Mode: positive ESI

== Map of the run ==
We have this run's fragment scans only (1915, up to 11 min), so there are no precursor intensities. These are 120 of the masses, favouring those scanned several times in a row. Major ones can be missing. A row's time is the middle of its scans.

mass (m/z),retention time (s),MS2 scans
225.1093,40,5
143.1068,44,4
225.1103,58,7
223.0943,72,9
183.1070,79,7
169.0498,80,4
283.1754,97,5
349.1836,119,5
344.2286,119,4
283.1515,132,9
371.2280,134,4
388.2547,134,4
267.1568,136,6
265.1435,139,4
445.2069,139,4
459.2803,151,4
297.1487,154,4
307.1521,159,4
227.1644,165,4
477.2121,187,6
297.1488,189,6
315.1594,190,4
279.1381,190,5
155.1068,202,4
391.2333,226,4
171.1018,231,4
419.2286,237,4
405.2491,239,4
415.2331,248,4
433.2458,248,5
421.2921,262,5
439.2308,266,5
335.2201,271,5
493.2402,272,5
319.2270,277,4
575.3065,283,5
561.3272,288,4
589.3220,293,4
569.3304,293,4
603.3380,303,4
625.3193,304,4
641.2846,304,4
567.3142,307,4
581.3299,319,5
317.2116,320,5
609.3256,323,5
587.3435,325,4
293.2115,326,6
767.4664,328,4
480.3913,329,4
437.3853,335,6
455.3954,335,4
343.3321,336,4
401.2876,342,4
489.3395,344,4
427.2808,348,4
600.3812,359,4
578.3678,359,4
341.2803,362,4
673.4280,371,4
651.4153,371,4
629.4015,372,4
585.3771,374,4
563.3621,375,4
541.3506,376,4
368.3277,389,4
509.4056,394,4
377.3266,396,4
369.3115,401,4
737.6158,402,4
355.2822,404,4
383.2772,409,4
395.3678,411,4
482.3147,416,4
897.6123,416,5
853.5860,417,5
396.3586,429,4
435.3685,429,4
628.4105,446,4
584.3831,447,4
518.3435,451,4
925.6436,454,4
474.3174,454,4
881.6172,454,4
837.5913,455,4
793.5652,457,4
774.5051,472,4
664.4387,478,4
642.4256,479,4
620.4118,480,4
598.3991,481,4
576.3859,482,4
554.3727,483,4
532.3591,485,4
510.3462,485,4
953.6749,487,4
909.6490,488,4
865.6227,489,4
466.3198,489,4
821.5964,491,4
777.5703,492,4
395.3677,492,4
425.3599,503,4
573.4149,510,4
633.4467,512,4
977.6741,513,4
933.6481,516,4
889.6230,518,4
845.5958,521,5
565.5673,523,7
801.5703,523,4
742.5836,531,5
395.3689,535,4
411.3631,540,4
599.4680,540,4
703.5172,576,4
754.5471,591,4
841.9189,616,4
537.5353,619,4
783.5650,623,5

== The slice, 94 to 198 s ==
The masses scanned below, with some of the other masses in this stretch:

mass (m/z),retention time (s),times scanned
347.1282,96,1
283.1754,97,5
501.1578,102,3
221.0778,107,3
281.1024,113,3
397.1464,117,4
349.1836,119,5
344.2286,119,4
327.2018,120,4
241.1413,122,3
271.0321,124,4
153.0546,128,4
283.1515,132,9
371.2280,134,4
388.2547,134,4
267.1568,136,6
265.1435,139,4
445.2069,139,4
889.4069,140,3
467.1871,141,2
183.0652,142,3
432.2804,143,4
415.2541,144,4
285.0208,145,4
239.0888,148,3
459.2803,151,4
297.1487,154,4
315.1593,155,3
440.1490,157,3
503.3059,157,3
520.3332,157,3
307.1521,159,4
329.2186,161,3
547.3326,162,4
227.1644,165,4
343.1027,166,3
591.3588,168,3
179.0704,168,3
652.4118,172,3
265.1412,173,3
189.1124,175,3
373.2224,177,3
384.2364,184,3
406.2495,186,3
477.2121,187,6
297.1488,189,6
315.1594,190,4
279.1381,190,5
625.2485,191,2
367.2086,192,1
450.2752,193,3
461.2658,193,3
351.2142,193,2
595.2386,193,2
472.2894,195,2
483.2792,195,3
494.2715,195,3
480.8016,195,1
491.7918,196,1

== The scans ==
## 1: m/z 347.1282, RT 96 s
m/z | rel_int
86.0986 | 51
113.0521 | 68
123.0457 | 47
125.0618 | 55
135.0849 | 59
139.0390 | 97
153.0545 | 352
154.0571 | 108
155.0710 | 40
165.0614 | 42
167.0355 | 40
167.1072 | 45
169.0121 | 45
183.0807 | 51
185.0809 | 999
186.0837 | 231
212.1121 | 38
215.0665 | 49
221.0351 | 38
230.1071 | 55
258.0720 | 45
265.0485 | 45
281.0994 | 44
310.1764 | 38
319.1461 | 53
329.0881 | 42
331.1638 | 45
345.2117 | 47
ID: Fragments with one fitting formula: 153.0545 C8H9O3+, 139.0390 C7H7O3+. No formula scored well. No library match.

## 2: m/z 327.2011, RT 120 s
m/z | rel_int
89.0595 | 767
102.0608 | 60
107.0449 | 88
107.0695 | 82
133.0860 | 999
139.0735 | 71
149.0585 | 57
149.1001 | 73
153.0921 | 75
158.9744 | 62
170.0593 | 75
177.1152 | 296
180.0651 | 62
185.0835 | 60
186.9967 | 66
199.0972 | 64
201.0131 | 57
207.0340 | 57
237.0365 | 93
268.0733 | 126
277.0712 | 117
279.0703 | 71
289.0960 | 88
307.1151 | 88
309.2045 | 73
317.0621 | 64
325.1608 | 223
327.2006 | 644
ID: Fragment formulas: 133.0860 C6H13O3+, 107.0695 C4H11O3+, 89.0595 C4H9O2+. heptaethylene glycol, OCCOCCOCCOCCOCCOCCOCCO; C14H30O8, [M+H]+. No standard was run. Likely class: Organooxygen compounds.
Ranked candidates for C14H30O8 [M+H]+:
heptaethylene glycol, OCCOCCOCCOCCOCCOCCOCCO, p=100%
not listed, p=0%

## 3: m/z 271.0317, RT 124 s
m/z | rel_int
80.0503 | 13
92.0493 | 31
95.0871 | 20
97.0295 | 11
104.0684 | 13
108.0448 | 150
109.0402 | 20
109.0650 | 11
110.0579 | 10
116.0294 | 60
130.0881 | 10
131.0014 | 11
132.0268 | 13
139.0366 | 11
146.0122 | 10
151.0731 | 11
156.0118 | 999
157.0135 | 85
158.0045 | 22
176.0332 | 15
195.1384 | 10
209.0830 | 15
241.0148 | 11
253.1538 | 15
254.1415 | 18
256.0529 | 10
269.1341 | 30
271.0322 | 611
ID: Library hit: sulfamethizole; C9H10N4O2S2; [M+H]+; Cc1nnc(NS(=O)(=O)c2ccc(N)cc2)s1. Isomers are not excluded. Compound class: Benzene and substituted derivatives.

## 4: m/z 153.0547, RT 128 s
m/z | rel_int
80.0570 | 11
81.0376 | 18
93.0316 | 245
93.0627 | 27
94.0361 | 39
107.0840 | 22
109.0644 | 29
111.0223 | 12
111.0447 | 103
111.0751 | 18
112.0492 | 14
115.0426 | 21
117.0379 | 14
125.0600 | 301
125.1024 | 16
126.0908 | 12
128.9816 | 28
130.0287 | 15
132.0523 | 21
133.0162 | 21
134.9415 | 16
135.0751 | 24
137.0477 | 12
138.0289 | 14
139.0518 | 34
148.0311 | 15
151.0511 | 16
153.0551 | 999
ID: Peaks explained: 125.0600 C7H9O2+, 111.0447 C6H7O2+, 109.0644 C7H9O+. Likely formula C8H8O3 ([M+H]+, ion C8H9O3+).
Ranked candidates for C8H8O3 [M+H]+:
Vanillin, COc1cc(C=O)ccc1O, p=26%
3-Methylsalicylic acid, Cc1cccc(C(=O)O)c1O, p=11%
3-acetylbicyclo[3.1.0]hexane-2,4-dione, CC(=O)C1C(=O)C2CC2C1=O, p=4%
not listed, p=59%

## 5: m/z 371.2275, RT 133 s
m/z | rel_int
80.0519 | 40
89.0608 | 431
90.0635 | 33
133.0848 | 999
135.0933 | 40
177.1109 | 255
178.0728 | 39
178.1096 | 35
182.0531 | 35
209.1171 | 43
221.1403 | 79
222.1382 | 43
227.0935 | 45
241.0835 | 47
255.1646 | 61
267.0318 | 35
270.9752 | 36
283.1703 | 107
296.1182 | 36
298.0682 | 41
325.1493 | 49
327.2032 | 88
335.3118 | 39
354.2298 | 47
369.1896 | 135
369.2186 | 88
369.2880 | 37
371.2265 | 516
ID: Fragment formulas: 177.1109 C8H17O4+, 133.0848 C6H13O3+. Composition C16H35O9+; not identified further.

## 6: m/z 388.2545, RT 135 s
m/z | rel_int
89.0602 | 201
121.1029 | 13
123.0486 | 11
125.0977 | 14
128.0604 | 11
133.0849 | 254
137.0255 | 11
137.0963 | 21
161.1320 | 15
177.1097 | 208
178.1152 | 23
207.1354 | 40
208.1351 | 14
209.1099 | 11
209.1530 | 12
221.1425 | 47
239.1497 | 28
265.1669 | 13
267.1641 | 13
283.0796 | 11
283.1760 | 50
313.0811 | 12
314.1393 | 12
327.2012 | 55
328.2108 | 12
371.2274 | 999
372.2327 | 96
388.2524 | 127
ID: Losses from the precursor: NH3 to 371.2274. Assigned ions: 371.2274 C16H35O9+, 133.0849 C6H13O3+, 89.0602 C4H9O2+. Likely Octaethylene glycol, OCCOCCOCCOCCOCCOCCOCCOCCO (C16H34O9, [M+NH4]+). Likely class: Organooxygen compounds.
Ranked candidates for C16H34O9 [M+NH4]+:
Octaethylene glycol, OCCOCCOCCOCCOCCOCCOCCOCCO, p=89%
not listed, p=11%

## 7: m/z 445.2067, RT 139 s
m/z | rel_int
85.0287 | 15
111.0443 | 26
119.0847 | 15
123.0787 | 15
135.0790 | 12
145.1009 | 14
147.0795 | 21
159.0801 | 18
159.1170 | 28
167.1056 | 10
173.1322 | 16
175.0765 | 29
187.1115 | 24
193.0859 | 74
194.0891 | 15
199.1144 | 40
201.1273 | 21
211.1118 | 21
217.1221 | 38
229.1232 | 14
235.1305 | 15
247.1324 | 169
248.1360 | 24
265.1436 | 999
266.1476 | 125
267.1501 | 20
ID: Fragment formulas: 265.1436 C15H21O4+, 247.1324 C15H19O3+, 217.1221 C14H17O2+, 193.0859 C11H13O3+, 187.1115 C13H15O+, 111.0443 C6H7O2+. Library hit: C1(OC2OC(CO)C(O)C(O)C2O)CC2(C)COC(C)(C1)C2(O)C=CC(C)=CC(=O)O; C21H32O10; [M+H]+. Regioisomers cannot be ruled out by MS2. Compound class: Prenol lipids.

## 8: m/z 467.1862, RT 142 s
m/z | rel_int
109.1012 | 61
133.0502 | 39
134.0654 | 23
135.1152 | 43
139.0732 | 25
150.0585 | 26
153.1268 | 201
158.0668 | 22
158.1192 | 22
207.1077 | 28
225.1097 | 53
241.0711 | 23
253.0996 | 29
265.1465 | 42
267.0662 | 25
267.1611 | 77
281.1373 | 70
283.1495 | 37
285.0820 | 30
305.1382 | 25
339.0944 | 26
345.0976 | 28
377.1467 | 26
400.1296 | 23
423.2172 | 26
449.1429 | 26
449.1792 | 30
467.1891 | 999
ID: Comes out with scan 7, and the two masses fit one molecule, C21H32O10, as [M+H]+ there and [M+Na]+ here. So this ion is probably C21H32NaO10+.

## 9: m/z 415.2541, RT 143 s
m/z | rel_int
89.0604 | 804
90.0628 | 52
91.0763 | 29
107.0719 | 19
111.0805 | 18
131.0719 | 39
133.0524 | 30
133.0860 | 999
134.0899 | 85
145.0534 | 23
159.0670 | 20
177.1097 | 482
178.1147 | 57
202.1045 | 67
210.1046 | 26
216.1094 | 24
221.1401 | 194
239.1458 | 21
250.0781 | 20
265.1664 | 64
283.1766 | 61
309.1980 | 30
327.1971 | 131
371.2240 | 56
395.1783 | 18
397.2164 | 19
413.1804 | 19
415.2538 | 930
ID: Fragments: 133.0860 C6H13O3+, 89.0604 C4H9O2+. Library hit: Nonaethylene glycol; C18H38O10; [M+H]+; OCCOCCOCCOCCOCCOCCOCCOCCOCCO. Class: Organooxygen compounds.

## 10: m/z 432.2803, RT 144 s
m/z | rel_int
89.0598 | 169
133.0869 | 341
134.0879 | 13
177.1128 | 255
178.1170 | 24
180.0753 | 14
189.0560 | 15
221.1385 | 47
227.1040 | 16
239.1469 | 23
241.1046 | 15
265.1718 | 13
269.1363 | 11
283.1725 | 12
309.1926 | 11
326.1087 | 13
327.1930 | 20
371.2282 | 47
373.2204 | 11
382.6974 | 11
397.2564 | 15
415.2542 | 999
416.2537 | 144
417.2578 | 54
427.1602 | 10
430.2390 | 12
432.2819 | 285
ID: Comes out with scan 9, and the two masses fit one molecule, C18H38O10, as [M+H]+ there and [M+NH4]+ here. That would make the ion C18H42NO10+.

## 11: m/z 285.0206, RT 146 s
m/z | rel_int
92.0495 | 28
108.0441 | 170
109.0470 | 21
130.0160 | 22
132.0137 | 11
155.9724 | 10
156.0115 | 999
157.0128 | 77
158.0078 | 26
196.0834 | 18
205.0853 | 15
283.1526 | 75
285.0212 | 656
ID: Fragment formulas: 156.0115 C6H6NO2S+, 108.0441 C6H6NO+. Sulfachloropyridazine, Nc1ccc(S(=O)(=O)Nc2ccc(Cl)nn2)cc1; C10H9ClN4O2S, [M+H]+. No standard was run. Likely class: Benzene and substituted derivatives.
Ranked candidates for C10H9ClN4O2S [M+H]+:
Sulfachloropyridazine, Nc1ccc(S(=O)(=O)Nc2ccc(Cl)nn2)cc1, p=90%
Sulfaclozine, Nc1ccc(S(=O)(=O)Nc2cncc(Cl)n2)cc1, p=4%
not listed, p=6%

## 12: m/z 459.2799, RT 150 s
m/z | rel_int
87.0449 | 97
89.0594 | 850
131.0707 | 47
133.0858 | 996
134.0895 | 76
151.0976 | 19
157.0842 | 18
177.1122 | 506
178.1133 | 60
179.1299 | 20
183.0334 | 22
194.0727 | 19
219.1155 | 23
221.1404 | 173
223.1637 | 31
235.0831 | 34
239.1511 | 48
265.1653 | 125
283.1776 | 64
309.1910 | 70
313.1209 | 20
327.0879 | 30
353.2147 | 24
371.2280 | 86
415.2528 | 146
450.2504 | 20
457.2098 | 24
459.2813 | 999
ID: Fragment formulas: 415.2528 C18H39O10+, 177.1122 C8H17O4+, 133.0858 C6H13O3+, 89.0594 C4H9O2+. C20H42O11, seen as [M+H]+. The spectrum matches decaethylene glycol, OCCOCCOCCOCCOCCOCCOCCOCCOCCOCCO (MSI level 2). Class: Organooxygen compounds.

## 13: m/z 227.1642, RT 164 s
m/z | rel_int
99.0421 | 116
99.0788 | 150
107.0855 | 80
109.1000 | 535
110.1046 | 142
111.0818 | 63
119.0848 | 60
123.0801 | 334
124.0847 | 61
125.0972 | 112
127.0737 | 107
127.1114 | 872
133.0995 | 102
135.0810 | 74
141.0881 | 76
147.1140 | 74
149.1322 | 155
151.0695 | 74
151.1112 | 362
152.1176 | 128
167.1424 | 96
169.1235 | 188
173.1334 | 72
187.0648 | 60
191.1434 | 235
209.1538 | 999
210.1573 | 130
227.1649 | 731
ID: Fragments: 209.1538 C13H21O2+, 151.1112 C10H15O+, 127.1114 C8H15O+. Likely formula C13H22O3 ([M+H]+, ion C13H23O3+).

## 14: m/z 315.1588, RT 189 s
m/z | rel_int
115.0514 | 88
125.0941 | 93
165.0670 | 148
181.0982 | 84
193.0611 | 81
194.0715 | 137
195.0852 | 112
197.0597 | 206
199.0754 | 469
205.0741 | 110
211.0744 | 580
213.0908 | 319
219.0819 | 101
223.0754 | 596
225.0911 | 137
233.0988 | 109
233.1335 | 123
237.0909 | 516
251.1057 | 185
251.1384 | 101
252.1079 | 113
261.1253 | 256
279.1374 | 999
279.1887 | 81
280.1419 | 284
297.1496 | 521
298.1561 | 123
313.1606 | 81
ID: Fragment formulas: 279.1374 C19H19O2+, 237.0909 C16H13O2+, 213.0908 C14H13O2+, 211.0744 C14H11O2+, 199.0754 C13H11O2+, 197.0597 C13H9O2+. Likely formula C19H22O4 ([M+H]+, ion C19H23O4+).
Ranked candidates for C19H22O4 [M+H]+:
Oc1ccc2cc1-c1cc(ccc1O)CCC(O)CC(O)CC2, p=19%
Oc1ccc2cc1-c1cc(ccc1O)CC(O)CCC(O)CC2 (in silico), p=3%
not listed, p=78%

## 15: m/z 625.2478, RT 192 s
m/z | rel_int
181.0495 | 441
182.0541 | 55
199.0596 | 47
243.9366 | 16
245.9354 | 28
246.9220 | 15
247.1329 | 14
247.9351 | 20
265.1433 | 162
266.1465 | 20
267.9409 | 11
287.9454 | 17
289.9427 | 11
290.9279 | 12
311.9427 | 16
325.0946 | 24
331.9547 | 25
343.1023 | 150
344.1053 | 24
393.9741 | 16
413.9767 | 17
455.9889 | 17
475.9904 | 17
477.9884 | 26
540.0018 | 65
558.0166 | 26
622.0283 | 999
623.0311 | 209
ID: Assigned ions: 343.1023 C15H19O9+, 265.1433 C15H21O4+, 199.0596 C9H11O5+, 181.0495 C9H9O4+. Tentative composition C30H41O14+. Much of the strong signal is not assigned to this ion.

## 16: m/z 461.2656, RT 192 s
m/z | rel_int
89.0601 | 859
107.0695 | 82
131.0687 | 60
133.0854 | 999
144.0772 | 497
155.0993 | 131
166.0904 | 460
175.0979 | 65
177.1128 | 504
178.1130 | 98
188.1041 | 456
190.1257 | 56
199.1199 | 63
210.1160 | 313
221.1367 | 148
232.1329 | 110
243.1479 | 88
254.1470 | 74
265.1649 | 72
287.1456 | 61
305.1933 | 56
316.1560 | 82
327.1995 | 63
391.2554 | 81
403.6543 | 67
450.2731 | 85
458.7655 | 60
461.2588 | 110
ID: Fragments with one fitting formula: 107.0695 C4H11O3+, 89.0601 C4H9O2+. Possible markers: 89.0601 (polyethylene glycol unit). No formula scored well. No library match.

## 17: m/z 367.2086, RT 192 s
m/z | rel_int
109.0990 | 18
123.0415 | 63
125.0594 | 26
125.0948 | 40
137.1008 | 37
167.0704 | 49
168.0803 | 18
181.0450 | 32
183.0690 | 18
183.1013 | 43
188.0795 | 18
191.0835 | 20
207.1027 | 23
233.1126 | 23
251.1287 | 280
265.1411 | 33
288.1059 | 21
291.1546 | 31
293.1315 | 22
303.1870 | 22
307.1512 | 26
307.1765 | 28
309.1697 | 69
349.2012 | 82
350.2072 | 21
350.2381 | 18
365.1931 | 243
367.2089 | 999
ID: Tentative composition C18H32NaO6+. This scan alone may not settle the call.

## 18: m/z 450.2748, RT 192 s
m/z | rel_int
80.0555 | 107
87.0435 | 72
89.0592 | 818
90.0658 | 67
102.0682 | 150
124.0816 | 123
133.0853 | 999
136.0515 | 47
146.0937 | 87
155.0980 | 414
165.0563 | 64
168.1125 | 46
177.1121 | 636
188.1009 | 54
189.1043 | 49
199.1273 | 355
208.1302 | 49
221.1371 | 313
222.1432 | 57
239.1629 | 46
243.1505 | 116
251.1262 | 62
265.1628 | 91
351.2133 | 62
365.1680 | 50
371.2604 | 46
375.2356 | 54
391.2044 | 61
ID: Fragments with one fitting formula: 89.0592 C4H9O2+, 87.0435 C4H7O2+. Possible markers: 89.0592 (polyethylene glycol unit). No formula scored well. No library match.

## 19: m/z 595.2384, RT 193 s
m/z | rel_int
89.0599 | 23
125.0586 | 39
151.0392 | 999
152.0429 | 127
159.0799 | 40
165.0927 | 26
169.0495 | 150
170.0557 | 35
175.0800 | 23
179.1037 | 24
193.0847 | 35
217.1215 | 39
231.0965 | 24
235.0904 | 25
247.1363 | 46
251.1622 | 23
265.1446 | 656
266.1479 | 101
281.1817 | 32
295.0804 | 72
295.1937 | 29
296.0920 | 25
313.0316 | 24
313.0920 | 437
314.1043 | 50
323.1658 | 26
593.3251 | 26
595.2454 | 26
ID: Composition C29H39O13+; not identified further. This scan alone may not settle the call.

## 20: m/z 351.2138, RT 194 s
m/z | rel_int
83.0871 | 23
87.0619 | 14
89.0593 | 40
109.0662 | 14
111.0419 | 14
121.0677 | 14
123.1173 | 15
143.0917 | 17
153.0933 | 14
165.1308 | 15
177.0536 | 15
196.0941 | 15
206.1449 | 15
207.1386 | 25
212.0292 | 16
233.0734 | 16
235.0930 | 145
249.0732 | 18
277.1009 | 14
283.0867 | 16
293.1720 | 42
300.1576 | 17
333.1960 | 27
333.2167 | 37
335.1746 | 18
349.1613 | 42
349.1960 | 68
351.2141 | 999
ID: Tentative composition C18H32NaO5+. The call may need more than this one scan.

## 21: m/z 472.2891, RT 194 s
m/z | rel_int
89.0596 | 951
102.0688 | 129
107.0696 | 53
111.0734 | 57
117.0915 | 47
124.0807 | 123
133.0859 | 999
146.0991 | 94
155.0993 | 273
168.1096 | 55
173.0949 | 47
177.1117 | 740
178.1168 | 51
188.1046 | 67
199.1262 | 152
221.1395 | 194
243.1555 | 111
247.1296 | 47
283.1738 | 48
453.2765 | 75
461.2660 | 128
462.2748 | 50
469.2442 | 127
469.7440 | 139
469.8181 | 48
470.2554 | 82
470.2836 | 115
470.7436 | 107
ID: Tentative composition C24H42NO8+. This scan alone may not settle the call.

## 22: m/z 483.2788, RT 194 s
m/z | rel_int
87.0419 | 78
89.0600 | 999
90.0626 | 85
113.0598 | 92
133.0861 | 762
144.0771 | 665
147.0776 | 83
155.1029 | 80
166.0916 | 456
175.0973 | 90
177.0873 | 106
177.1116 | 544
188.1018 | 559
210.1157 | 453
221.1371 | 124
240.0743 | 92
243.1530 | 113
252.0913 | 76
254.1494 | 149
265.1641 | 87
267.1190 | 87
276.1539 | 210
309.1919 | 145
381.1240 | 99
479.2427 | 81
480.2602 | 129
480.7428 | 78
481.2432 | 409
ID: Fragments with one fitting formula: 133.0861 C6H13O3+, 113.0598 C6H9O2+, 89.0600 C4H9O2+. Possible markers: 133.0861 (polyethylene glycol unit), 89.0600 (polyethylene glycol unit). No formula scored well. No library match.

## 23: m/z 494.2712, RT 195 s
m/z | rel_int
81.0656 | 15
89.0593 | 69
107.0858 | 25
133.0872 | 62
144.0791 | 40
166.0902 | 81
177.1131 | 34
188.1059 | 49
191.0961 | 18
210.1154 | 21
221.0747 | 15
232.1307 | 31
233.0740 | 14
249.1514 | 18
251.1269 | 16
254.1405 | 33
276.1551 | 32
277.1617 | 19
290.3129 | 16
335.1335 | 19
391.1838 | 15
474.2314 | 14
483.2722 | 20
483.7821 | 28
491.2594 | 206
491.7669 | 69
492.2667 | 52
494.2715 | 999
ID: Tentative composition C24H41NNaO8+. Another ion of the same compound would help confirm this.

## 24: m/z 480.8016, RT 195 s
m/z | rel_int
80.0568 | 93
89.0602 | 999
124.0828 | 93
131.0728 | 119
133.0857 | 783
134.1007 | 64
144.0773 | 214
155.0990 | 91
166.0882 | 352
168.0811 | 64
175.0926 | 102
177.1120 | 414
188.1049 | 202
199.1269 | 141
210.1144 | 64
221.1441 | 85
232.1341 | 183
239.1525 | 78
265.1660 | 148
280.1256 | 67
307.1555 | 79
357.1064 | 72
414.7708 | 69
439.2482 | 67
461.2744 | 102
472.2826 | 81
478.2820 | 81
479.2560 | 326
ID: Fragments with one fitting formula: 168.0811 C12H10N+, 133.0857 C6H13O3+, 89.0602 C4H9O2+. Possible markers: 133.0857 (polyethylene glycol unit), 89.0602 (polyethylene glycol unit). No formula scored well. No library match.

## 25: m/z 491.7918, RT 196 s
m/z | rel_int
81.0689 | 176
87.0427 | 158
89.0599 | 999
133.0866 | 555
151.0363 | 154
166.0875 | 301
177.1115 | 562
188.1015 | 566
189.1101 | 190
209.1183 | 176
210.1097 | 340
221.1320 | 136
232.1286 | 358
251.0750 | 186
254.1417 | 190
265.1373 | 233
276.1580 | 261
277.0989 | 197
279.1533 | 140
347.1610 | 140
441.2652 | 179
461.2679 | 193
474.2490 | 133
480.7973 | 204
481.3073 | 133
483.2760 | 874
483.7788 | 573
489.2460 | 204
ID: Fragments with one fitting formula: 89.0599 C4H9O2+. Possible markers: 89.0599 (polyethylene glycol unit). No formula scored well. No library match.

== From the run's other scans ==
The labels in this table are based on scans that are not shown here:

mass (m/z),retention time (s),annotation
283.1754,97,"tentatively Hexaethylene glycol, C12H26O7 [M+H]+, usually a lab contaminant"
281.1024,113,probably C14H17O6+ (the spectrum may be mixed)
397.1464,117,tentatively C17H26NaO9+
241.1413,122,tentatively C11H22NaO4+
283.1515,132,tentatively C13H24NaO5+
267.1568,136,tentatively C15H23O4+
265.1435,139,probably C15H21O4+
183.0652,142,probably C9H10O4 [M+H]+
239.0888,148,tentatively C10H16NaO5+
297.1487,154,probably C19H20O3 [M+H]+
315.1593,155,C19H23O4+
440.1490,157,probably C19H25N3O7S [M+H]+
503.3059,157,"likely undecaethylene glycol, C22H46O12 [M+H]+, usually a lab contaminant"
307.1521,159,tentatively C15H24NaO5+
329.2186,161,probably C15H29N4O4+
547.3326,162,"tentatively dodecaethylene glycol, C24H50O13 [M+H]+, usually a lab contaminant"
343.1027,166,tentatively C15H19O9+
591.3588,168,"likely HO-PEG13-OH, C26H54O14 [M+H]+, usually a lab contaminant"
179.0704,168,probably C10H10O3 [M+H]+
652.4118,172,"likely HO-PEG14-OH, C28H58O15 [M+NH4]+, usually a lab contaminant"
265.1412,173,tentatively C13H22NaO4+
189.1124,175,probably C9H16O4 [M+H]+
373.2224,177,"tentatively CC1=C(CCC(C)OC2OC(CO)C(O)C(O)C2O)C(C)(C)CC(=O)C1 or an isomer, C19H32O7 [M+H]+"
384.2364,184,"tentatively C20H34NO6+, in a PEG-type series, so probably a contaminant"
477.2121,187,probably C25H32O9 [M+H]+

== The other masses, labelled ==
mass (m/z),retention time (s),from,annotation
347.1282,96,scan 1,not assigned
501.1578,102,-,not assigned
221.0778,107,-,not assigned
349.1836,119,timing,"probably [M+Na]+ of the molecule that gives 327.2018 (heptaethylene glycol), usually a lab contaminant"
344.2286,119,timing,"probably [M+NH4]+ of the molecule that gives 327.2018 (heptaethylene glycol), usually a lab contaminant"
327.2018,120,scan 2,"heptaethylene glycol, C14H30O8 [M+H]+, usually a lab contaminant"
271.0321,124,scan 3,"putatively sulfamethizole, C9H10N4O2S2 [M+H]+, often an added standard"
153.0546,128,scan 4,probably C8H8O3 [M+H]+
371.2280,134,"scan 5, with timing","probably [M+H]+ of the molecule that gives 388.2547 (likely Octaethylene glycol), usually a lab contaminant"
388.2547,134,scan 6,"likely Octaethylene glycol, C16H34O9 [M+NH4]+, usually a lab contaminant"
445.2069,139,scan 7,"putatively CC(C=CC1(O)C2(C)COC1(C)CC(OC1OC(CO)C(O)C(O)C1O)C2)=CC(=O)O or an isomer, C21H32O10 [M+H]+"
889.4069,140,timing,probably [2M+H]+ of the molecule that gives 445.2069 (C21H32O10)
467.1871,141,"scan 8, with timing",probably [M+Na]+ of the molecule that gives 445.2069 (C21H32O10)
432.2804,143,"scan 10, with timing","probably [M+NH4]+ of the molecule that gives 415.2541 (putatively Nonaethylene glycol), usually a lab contaminant"
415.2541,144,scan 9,"putatively Nonaethylene glycol, C18H38O10 [M+H]+, usually a lab contaminant"
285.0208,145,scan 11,"Sulfachloropyridazine, C10H9ClN4O2S [M+H]+, often an added standard"
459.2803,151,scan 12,"putatively decaethylene glycol, C20H42O11 [M+H]+, usually a lab contaminant"
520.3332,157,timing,"probably [M+NH4]+ of the molecule that gives 503.3059 (likely undecaethylene glycol), usually a lab contaminant"
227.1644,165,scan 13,probably C13H22O3 [M+H]+
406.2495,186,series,"probably an ethoxylated polymer, in a series 44.026 Da apart in neutral mass"
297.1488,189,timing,probably [M+H-H2O]+ of the molecule that gives 315.1594 (C19H22O4)
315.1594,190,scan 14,probably C19H22O4 [M+H]+
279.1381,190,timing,probably [M+H-2H2O]+ of the molecule that gives 315.1594 (C19H22O4)
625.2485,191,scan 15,tentatively C30H41O14+ (the spectrum may be mixed)
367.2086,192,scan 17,tentatively C18H32NaO6+
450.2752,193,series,"probably an ethoxylated polymer, in a series 44.026 Da apart in neutral mass"
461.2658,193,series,"probably an ethoxylated polymer, in a series 44.026 Da apart in neutral mass"
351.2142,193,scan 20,tentatively C18H32NaO5+
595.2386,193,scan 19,probably C29H39O13+
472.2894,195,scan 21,"tentatively C24H42NO8+, in a PEG-type series, so probably a contaminant"
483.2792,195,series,"probably an ethoxylated polymer, in a series 44.026 Da apart in neutral mass"
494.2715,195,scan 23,"tentatively C24H41NNaO8+, in a PEG-type series, so probably a contaminant"
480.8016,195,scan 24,not assigned
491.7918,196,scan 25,not assigned

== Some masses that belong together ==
- At 120 s, 3 masses probably come from one molecule, heptaethylene glycol (C14H30O8), usually a lab contaminant: 327.2018 [M+H]+, 349.1836 [M+Na]+ and 344.2286 [M+NH4]+.
- At 134 s, 2 masses probably come from one molecule, likely Octaethylene glycol (C16H34O9), usually a lab contaminant: 388.2547 [M+NH4]+ and 371.2280 [M+H]+.
- At 139 s, 3 masses probably come from one molecule, putatively CC(C=CC1(O)C2(C)COC1(C)CC(OC1OC(CO)C(O)C(O)C1O)C2)=CC(=O)O or an isomer (C21H32O10): 445.2069 [M+H]+, 467.1871 [M+Na]+ and 889.4069 [2M+H]+.
- At 144 s, 2 masses probably come from one molecule, putatively Nonaethylene glycol (C18H38O10), usually a lab contaminant: 415.2541 [M+H]+ and 432.2804 [M+NH4]+.
- At 157 s, 2 masses probably come from one molecule, likely undecaethylene glycol (C22H46O12), usually a lab contaminant: 503.3059 [M+H]+ and 520.3332 [M+NH4]+.
- At 190 s, 3 masses probably come from one molecule, C19H22O4: 315.1594 [M+H]+, 297.1488 [M+H-H2O]+ and 279.1381 [M+H-2H2O]+.